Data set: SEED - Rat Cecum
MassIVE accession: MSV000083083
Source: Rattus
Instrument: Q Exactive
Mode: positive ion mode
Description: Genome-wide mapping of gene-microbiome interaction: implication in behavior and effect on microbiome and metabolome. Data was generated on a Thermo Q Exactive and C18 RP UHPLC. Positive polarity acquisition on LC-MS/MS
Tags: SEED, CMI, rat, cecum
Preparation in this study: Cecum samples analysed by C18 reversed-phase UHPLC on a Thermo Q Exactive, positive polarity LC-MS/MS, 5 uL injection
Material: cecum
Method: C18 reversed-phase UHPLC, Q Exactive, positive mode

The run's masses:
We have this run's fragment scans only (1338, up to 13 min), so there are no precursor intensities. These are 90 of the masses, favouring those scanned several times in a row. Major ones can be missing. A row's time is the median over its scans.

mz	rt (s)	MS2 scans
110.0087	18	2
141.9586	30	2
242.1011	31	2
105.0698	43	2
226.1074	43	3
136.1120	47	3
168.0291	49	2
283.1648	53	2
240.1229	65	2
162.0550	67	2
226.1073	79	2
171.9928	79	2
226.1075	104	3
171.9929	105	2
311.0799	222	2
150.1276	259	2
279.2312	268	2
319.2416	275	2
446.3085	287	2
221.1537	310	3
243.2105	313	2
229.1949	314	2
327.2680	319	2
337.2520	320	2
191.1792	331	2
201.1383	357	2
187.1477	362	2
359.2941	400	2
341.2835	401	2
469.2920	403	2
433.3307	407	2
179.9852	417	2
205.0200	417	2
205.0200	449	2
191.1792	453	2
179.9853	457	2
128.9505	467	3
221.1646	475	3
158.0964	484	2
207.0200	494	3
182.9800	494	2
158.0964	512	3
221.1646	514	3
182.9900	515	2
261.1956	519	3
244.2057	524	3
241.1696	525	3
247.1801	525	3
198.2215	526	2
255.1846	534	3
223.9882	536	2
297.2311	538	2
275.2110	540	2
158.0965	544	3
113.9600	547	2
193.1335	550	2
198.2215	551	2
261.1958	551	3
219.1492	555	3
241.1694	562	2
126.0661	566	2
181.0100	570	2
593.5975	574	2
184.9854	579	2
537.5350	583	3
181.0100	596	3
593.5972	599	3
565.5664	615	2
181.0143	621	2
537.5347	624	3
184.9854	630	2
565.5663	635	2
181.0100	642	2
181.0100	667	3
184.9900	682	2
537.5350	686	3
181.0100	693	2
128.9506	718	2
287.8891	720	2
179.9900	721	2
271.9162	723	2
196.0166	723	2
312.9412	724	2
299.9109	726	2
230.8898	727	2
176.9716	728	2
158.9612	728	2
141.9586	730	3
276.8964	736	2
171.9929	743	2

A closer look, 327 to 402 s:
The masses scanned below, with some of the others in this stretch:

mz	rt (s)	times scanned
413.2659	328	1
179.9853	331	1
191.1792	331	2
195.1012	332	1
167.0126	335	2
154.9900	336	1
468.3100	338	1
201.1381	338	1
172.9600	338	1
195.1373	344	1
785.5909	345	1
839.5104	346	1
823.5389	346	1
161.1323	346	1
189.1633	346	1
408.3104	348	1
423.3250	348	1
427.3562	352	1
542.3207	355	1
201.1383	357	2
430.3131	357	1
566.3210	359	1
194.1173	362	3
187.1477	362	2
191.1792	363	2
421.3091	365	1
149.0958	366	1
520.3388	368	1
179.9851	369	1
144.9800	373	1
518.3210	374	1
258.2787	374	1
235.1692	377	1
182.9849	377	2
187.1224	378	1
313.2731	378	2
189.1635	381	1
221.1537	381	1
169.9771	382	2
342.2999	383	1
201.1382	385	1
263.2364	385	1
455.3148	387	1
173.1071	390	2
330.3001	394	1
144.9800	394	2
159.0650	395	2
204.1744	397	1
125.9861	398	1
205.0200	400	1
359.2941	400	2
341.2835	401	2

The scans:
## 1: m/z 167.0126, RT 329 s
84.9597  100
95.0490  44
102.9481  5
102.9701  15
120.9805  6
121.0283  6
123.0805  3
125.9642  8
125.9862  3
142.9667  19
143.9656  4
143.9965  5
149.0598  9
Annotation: Reads as inorganic or metal-containing ion.

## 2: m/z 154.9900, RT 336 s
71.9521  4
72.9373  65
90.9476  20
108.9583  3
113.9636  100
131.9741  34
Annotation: Reads as inorganic or metal-containing ion.

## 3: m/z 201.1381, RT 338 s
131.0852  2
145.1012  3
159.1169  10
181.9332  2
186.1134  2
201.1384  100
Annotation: Likely formula C13H16N2 ([M+H]+, ion C13H17N2+). A better scan would help confirm this.
Peak assignments: 131.0852 = C10H11+ (C3H6N2 lost); 145.1012 = C11H13+ (C2H4N2 lost); 159.1169 = C12H15+ (CH2N2 lost); 201.1384 = C13H17N2+ (precursor)

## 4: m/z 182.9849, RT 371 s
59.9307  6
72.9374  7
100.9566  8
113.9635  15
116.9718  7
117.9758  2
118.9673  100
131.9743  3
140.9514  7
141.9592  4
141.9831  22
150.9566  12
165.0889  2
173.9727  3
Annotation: Reads as inorganic or metal-containing ion.

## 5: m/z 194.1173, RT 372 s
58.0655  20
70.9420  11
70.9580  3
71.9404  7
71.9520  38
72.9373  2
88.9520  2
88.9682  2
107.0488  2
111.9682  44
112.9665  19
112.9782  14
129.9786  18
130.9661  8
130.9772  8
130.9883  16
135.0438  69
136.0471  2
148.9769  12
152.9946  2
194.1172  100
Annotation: Likely formula C11H16NO2 ([M]+, ion C11H16NO2+).

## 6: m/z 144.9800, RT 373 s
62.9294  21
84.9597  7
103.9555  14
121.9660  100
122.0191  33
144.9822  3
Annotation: Reads as inorganic or metal-containing ion.

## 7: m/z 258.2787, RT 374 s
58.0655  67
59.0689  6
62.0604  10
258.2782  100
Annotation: The ion is C16H36NO+.
Peak assignments: 58.0655 = C3H8N+; 62.0604 = C2H8NO+; 258.2782 = C16H36NO+ (precursor)

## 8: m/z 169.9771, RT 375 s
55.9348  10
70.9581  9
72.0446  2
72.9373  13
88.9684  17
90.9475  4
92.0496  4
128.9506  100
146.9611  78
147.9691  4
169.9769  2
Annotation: Reads as inorganic or metal-containing ion.

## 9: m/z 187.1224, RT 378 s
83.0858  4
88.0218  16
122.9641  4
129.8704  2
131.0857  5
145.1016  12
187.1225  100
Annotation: Ion formula probably C12H15N2+. A better scan would help confirm this.

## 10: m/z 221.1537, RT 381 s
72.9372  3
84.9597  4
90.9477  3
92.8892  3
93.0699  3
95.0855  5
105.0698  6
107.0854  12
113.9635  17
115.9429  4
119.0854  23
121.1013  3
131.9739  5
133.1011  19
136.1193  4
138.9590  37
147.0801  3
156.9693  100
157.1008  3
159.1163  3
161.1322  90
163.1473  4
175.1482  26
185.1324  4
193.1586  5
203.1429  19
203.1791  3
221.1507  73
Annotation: Neutral losses: H2O to 203.1429, CH2O2 to 175.1482, C2H4O2 to 161.1322. Fragments with one fitting formula: 161.1322 C12H17+, 133.1011 C10H13+, 119.0854 C9H11+, 107.0854 C8H11+, 105.0698 C8H9+, 95.0855 C7H11+. Formula: undetermined. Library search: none.

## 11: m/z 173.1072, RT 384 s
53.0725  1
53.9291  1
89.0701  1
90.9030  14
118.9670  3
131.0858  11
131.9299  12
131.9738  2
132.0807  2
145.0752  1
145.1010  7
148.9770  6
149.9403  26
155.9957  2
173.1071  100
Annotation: Reads as inorganic or metal-containing ion. A better scan would help confirm this.

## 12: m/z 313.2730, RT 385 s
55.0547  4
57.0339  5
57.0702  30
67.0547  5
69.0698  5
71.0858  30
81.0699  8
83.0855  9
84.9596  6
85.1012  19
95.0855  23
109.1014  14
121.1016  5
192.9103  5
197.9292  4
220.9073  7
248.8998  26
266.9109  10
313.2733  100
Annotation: Probably MG 16:0, C19H38O4, as [M+H-H2O]+.
Peak assignments: 55.0547 = C4H7+; 57.0339 = C3H5O+; 57.0702 = C4H9+; 67.0547 = C5H7+; 69.0698 = C5H9+; 71.0858 = C5H11+; 81.0699 = C6H9+; 83.0855 = C6H11+; 85.1012 = C6H13+; 95.0855 = C7H11+; 109.1014 = C8H13+; 121.1016 = C9H13+; 313.2733 = C19H37O3+ (precursor)

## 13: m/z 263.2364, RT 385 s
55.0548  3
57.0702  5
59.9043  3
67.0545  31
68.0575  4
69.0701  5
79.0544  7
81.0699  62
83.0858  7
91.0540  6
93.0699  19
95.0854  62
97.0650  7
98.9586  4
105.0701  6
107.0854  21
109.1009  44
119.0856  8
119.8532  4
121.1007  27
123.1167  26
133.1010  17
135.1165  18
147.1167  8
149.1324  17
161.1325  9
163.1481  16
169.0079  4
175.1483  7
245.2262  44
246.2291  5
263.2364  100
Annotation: The ion is C18H31O+. Likely class: Fatty Acyls.
Peak assignments: 55.0548 = C4H7+; 57.0702 = C4H9+; 67.0545 = C5H7+; 69.0701 = C5H9+; 79.0544 = C6H7+; 81.0699 = C6H9+; 83.0858 = C6H11+; 91.0540 = C7H7+; 93.0699 = C7H9+; 95.0854 = C7H11+; 97.0650 = C6H9O+; 105.0701 = C8H9+; 107.0854 = C8H11+; 109.1009 = C8H13+; 119.0856 = C9H11+; 121.1007 = C9H13+; 123.1167 = C9H15+; 133.1010 = C10H13+; 135.1165 = C10H15+; 147.1167 = C11H15+; 149.1324 = C11H17+; 161.1325 = C12H17+; 163.1481 = C12H19+; 175.1483 = C13H19+ (C5H12O lost); 245.2262 = C18H29+ (H2O lost); 263.2364 = C18H31O+ (precursor)

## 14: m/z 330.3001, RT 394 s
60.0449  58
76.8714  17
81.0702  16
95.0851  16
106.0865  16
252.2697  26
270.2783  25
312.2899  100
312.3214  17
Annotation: Likely formula C19H39NO3 ([M+H]+, ion C19H40NO3+).
Peak assignments: 60.0449 = C2H6NO+; 81.0702 = C6H9+; 95.0851 = C7H11+; 106.0865 = C4H12NO2+; 270.2783 = C17H36NO+ (C2H4O2 lost); 312.2899 = C19H38NO2+ (H2O lost)

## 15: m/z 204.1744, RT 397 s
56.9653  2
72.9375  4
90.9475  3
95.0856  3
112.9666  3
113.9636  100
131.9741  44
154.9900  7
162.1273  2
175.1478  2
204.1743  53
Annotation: The ion is C14H22N+. Another ion of the same compound would help confirm this. Much of the strong signal is not assigned to this ion.

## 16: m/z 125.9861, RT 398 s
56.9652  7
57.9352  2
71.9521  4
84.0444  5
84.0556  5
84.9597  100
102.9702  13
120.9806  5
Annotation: Probably not a sample metabolite as such: calcium adduct ion, CaC3H4NO2+.

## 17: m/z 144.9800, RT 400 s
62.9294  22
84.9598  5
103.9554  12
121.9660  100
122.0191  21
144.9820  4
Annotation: Reads as inorganic or metal-containing ion.

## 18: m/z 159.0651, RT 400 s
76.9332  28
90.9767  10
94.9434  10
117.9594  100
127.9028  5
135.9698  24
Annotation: Reads as inorganic or metal-containing ion.

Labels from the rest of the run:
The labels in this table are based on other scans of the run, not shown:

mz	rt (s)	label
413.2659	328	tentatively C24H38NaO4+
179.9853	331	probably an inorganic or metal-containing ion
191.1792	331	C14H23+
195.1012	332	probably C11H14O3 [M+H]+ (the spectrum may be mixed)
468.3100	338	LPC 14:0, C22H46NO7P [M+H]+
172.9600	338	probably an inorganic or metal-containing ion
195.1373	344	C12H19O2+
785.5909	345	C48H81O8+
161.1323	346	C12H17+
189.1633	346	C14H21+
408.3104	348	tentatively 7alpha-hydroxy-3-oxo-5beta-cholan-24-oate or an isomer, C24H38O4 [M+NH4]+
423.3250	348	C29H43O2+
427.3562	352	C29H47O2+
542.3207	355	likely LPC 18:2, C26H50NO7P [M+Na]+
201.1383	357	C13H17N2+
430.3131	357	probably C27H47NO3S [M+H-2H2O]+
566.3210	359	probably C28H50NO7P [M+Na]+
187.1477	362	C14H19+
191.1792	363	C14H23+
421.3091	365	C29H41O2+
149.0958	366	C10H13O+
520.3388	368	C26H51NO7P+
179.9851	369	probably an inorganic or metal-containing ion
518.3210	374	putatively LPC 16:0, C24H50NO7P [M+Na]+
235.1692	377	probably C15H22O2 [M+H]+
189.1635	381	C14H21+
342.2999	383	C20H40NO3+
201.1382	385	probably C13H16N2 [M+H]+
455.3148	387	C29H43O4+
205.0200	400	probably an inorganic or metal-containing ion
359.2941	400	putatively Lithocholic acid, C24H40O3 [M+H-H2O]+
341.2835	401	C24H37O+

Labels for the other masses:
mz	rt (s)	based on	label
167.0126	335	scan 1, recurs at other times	probably an inorganic or metal-containing ion (perhaps background, or a peak's tail)
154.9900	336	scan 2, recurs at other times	probably an inorganic or metal-containing ion (perhaps background, or a peak's tail)
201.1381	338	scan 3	probably C13H16N2 [M+H]+
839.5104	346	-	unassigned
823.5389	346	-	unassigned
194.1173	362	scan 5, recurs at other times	probably C11H16NO2 [M]+ (perhaps background, or a peak's tail)
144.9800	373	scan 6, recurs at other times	probably an inorganic or metal-containing ion (perhaps background, or a peak's tail)
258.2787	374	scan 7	C16H36NO+
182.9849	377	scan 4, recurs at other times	probably an inorganic or metal-containing ion (perhaps background, or a peak's tail)
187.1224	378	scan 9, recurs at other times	tentatively C12H15N2+ (perhaps background, or a peak's tail)
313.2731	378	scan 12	likely MG 16:0, C19H38O4 [M+H-H2O]+
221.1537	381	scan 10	unassigned
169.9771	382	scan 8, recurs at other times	probably an inorganic or metal-containing ion (perhaps background, or a peak's tail)
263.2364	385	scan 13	C18H31O+
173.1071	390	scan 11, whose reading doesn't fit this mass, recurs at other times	unassigned (perhaps background, or a peak's tail)
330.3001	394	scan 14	probably C19H39NO3 [M+H]+
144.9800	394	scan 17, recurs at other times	probably an inorganic or metal-containing ion (perhaps background, or a peak's tail)
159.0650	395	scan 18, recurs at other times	probably an inorganic or metal-containing ion (perhaps background, or a peak's tail)
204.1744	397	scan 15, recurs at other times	probably C14H22N+ (the spectrum may be mixed) (perhaps background, or a peak's tail)
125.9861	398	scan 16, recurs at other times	probably a calcium adduct ion (perhaps background, or a peak's tail)